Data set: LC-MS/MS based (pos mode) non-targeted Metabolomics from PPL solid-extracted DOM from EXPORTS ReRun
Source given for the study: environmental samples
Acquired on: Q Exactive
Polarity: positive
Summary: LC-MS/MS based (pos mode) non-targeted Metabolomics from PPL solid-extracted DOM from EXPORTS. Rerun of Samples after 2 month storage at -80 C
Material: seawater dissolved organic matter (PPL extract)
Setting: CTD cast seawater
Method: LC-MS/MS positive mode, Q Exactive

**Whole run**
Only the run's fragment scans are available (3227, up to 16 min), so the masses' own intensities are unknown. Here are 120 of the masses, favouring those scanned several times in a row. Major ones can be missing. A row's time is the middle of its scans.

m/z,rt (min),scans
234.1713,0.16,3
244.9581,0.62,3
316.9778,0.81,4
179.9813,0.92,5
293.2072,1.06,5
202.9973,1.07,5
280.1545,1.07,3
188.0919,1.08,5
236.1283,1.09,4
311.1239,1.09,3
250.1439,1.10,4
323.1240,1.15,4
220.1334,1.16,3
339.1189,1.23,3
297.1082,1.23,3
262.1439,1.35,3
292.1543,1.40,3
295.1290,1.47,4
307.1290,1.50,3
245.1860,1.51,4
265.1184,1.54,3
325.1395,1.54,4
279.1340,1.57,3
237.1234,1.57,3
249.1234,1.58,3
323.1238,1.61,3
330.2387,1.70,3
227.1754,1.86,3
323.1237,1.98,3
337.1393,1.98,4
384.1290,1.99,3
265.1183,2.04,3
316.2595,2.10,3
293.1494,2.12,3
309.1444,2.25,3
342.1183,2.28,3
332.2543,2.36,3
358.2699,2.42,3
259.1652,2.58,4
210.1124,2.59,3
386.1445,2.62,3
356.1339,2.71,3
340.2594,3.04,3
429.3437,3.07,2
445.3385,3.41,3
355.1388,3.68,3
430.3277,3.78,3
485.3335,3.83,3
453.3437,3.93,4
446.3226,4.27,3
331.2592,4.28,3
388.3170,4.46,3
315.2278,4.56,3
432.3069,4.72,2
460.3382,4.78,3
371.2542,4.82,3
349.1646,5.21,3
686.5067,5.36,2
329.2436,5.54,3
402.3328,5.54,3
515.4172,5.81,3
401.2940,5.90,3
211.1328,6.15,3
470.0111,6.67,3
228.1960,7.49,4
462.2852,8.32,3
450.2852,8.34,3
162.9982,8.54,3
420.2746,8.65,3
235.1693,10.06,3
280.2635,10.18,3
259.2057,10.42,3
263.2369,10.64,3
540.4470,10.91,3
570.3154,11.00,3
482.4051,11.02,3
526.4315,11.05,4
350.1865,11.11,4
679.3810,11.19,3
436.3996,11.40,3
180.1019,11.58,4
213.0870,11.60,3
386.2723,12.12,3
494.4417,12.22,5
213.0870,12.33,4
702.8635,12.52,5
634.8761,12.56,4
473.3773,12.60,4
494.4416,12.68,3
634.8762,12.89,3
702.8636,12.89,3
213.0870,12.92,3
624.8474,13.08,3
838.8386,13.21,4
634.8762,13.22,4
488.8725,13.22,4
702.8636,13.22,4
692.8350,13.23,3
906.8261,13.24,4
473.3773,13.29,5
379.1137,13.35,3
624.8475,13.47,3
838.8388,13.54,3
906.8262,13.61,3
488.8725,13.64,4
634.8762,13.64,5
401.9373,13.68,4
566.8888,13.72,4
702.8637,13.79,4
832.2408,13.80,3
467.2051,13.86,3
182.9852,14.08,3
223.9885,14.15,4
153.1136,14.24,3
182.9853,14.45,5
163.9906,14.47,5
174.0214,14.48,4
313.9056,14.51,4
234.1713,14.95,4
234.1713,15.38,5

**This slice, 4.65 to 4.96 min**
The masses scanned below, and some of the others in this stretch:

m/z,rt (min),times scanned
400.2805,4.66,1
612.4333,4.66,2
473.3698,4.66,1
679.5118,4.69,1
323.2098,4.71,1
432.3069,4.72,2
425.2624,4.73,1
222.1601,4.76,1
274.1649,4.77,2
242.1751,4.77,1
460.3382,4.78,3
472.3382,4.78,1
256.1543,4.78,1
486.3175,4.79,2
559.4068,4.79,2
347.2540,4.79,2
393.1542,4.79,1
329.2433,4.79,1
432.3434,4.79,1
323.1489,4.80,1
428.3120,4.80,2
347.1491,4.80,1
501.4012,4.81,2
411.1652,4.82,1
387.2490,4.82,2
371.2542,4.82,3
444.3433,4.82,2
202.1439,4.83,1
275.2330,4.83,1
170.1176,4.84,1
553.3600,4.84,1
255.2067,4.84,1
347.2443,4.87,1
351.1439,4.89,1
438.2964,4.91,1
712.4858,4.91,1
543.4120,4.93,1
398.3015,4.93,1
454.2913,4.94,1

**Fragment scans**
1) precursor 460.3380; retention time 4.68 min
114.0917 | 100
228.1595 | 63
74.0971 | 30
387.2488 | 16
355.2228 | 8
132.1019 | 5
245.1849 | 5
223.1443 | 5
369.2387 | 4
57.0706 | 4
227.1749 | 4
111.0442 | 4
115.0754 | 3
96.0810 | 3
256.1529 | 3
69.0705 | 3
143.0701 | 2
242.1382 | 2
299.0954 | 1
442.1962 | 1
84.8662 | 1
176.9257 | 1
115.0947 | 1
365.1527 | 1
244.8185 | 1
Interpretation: Best ion formula, uncertain: C23H46N3O6+. (p = 0.55)

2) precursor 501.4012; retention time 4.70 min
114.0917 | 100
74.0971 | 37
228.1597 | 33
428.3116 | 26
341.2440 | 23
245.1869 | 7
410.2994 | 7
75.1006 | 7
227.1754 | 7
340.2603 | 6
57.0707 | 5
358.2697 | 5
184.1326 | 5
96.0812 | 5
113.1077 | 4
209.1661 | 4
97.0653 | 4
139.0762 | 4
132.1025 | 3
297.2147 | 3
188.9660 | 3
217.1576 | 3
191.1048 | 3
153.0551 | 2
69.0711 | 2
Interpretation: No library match. Tentative formulas, best first: C26H53N4O5+, score 0.30. Low-mass fragments fit 114.0917 C6H12NO+, 74.0971 C4H12N+.

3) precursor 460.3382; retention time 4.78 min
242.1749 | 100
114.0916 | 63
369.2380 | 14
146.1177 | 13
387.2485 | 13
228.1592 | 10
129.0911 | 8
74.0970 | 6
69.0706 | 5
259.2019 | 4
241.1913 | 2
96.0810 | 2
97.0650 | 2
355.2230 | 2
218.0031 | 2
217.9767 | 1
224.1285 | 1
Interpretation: Ion C23H46N3O6+, likely [M+NH4]+ of C23H42N2O6; structure open. (p = 0.85)

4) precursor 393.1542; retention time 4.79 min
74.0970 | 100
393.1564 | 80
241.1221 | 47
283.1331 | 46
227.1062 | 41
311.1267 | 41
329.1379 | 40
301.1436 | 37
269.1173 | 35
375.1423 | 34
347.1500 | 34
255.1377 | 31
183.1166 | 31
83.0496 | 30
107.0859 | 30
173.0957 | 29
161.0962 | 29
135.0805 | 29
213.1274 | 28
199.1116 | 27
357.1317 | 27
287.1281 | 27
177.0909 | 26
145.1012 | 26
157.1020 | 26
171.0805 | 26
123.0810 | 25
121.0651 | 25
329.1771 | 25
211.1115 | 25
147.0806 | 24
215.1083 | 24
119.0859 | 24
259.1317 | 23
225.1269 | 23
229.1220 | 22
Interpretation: Ion C20H25O8+, likely [M+H]+ of C20H24O8; structure open. (p = 0.79)

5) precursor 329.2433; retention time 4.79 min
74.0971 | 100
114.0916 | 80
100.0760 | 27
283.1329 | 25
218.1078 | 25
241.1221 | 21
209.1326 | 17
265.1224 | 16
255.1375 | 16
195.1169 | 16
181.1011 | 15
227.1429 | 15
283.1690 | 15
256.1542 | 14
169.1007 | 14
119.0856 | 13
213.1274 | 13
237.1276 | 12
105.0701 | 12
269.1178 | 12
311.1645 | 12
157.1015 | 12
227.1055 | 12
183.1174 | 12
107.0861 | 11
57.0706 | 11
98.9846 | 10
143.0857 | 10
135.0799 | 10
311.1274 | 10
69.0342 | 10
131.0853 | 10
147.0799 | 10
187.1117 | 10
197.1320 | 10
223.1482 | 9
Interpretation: Best ion formula, uncertain: C17H33N2O4+. A better scan would help confirm this. (p = 0.69)

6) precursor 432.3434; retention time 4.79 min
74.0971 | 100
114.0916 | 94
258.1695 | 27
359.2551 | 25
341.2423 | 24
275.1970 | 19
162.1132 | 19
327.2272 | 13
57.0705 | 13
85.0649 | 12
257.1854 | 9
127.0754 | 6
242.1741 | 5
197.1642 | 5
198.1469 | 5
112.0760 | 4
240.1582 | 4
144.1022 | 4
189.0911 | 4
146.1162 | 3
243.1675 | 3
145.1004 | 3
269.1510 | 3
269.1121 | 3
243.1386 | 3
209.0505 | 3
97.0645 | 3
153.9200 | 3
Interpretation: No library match. Tentative formulas, best first: C22H46N3O5+, score 0.24. Low-mass fragments fit 162.1132 C7H16NO3+, 114.0916 C6H12NO+, 85.0649 C5H9O+, 74.0971 C4H12N+, 57.0705 C4H9+.

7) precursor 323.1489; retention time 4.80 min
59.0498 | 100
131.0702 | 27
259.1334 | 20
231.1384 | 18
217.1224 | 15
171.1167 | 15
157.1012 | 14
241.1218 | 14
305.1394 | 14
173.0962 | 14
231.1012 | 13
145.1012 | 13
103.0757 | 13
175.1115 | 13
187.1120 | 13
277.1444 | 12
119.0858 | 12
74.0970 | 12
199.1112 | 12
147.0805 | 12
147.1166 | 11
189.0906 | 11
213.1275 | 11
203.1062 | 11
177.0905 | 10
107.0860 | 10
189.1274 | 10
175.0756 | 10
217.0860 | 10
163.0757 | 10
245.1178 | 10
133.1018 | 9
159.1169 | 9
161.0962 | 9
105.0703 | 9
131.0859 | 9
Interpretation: Ion C17H23O6+, likely [M+H]+ of C17H22O6; structure open. (p = 0.89)

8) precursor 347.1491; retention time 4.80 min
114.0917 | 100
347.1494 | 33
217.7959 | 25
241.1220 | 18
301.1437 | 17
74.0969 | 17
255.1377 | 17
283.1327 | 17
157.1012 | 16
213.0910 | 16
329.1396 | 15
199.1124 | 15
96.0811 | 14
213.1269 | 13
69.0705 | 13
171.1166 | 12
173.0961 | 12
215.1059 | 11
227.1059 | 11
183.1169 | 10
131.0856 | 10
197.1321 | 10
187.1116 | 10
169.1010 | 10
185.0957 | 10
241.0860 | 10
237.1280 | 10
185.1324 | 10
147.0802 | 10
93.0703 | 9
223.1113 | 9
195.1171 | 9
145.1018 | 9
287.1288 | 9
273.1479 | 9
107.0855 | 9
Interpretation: Ion C19H23O6+, likely [M+H]+ of C19H22O6; structure open.

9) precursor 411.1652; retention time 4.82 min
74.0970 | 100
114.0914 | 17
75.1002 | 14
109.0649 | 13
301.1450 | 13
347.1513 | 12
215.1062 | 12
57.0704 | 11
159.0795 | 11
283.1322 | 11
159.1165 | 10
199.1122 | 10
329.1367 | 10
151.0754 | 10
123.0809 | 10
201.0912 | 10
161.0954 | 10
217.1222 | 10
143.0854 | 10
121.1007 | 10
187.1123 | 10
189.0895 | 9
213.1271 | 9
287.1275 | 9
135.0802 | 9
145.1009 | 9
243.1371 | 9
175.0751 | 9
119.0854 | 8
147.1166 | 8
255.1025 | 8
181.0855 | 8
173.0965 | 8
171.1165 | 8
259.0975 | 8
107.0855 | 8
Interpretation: The ion is C20H27O9+. A better scan would help confirm this.

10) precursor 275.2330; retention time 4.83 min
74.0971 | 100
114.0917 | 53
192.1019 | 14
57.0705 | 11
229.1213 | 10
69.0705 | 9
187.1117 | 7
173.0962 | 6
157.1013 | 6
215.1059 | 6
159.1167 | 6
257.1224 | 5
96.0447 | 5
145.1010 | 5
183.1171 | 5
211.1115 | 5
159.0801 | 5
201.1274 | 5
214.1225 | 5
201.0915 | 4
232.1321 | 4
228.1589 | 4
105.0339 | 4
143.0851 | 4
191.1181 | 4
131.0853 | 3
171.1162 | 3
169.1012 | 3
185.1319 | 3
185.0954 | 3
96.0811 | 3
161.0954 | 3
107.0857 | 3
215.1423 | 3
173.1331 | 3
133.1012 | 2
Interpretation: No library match. Tentative formulas, best first: C14H31N2O3+, score 0.38. Low-mass fragments fit 114.0917 C6H12NO+, 74.0971 C4H12N+, 69.0705 C5H9+, 57.0705 C4H9+.

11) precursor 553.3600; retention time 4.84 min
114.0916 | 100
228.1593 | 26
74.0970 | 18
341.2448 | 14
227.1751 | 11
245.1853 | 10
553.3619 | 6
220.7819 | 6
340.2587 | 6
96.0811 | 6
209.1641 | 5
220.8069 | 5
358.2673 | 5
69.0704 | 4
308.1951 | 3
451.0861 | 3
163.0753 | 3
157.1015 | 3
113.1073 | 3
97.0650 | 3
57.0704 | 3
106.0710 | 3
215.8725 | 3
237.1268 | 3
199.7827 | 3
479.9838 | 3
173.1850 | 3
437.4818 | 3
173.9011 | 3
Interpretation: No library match. No formula scored well. Low-mass fragments fit 114.0916 C6H12NO+, 96.0811 C6H10N+, 74.0970 C4H12N+.

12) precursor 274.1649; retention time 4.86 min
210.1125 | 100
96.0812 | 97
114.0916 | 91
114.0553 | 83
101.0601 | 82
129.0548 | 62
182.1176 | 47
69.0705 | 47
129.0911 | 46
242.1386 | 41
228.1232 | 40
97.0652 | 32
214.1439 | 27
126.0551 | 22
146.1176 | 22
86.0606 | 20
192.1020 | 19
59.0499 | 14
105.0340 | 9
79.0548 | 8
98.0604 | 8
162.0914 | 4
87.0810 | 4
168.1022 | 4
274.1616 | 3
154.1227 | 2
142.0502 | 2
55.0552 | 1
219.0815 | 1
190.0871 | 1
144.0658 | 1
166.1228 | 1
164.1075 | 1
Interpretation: Ion C13H24NO5+, likely [M+H]+ of C13H23NO5; structure open. (p = 0.99).
Possible structures for C13H23NO5 [M+H]+ (probability): COC(=O)CCCCCNC(=O)CCCC(=O)OC (in silico): 11%; 6-[(6-methoxy-6-oxohexyl)amino]-6-oxohexanoic acid, COC(=O)CCCCCNC(=O)CCCCC(=O)O: 4%; other: 85%

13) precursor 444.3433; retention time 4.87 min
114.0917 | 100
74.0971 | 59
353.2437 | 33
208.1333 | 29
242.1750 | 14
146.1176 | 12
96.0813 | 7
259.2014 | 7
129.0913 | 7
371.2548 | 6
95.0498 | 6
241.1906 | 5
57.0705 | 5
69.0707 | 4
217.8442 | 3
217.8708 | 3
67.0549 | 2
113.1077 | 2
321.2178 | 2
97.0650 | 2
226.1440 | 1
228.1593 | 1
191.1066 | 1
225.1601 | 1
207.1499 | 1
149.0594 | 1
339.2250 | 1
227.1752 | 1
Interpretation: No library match. Tentative formulas, best first: C23H46N3O5+, score 0.34. Low-mass fragments fit 146.1176 C7H16NO2+, 129.0913 C7H13O2+, 114.0917 C6H12NO+, 96.0813 C6H10N+, 74.0971 C4H12N+.

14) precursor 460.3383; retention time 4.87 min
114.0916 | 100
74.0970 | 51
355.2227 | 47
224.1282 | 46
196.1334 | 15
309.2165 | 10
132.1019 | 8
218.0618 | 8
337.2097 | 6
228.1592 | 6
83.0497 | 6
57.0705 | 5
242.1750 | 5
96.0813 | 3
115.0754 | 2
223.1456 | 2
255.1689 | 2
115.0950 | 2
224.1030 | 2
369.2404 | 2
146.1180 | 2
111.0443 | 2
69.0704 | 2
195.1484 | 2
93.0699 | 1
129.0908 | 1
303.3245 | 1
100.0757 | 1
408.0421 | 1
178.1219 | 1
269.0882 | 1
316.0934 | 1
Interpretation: Ion C23H46N3O6+, likely [M+NH4]+ of C23H42N2O6; structure open. A better scan would help confirm this. (p = 0.79)

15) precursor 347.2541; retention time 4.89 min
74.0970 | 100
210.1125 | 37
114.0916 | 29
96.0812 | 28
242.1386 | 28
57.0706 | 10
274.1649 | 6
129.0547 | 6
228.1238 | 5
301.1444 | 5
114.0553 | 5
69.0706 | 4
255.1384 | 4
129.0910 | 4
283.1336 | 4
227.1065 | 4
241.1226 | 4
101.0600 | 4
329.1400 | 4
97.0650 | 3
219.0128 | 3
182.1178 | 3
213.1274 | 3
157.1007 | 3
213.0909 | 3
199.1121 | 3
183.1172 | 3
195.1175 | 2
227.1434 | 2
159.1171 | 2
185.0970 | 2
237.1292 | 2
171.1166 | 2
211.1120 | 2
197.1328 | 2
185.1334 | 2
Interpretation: Best ion formula, uncertain: C17H35N2O5+. This ion alone may not settle the call. (p = 0.58)

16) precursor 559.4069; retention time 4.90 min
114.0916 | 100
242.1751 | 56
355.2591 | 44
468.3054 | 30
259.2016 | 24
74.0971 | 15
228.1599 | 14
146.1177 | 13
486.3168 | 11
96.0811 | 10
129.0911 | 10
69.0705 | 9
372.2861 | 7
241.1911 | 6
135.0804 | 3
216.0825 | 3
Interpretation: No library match. No formula scored well. Low-mass fragments fit 146.1177 C7H16NO2+, 129.0911 C7H13O2+, 114.0916 C6H12NO+, 96.0811 C6H10N+, 74.0971 C4H12N+.

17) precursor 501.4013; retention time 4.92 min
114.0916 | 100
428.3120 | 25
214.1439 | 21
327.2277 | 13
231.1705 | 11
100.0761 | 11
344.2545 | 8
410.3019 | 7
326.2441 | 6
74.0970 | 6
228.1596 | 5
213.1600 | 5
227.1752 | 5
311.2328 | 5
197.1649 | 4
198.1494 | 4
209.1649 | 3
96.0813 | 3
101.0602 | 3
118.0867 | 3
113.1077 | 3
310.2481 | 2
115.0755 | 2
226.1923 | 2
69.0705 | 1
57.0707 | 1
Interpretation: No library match. Tentative formulas, best first: C26H53N4O5+, score 0.17. Low-mass fragments fit 114.0916 C6H12NO+, 100.0761 C5H10NO+, 74.0970 C4H12N+.

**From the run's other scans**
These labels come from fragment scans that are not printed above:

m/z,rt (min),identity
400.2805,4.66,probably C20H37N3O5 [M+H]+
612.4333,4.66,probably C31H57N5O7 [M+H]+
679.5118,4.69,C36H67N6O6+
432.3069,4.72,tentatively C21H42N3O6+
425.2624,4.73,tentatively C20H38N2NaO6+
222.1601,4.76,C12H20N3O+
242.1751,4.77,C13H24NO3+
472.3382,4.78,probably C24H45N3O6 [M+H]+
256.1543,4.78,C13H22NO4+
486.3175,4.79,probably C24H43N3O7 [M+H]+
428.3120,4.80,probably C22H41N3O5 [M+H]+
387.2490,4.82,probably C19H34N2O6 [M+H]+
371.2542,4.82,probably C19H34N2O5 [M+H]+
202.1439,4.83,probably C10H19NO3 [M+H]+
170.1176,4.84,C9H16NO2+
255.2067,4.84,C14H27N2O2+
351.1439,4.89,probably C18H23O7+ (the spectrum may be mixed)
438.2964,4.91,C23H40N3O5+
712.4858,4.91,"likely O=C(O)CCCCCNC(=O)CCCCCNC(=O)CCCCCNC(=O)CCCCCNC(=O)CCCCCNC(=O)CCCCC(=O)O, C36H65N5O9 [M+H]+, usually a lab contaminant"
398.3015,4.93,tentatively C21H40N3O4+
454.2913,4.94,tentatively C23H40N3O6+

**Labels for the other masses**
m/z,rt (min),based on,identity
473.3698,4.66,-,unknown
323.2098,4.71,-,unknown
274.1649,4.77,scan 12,probably C13H23NO5 [M+H]+
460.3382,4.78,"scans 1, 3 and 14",probably C23H42N2O6 [M+NH4]+
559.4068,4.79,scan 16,unknown
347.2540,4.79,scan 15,tentatively C17H35N2O5+
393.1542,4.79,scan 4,probably C20H24O8 [M+H]+
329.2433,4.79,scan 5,tentatively C17H33N2O4+
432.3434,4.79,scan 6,unknown
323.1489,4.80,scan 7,probably C17H22O6 [M+H]+
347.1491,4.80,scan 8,probably C19H22O6 [M+H]+
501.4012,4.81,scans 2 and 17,unknown
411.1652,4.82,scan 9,probably C20H27O9+
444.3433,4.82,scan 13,unknown
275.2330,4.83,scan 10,unknown
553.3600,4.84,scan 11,unknown
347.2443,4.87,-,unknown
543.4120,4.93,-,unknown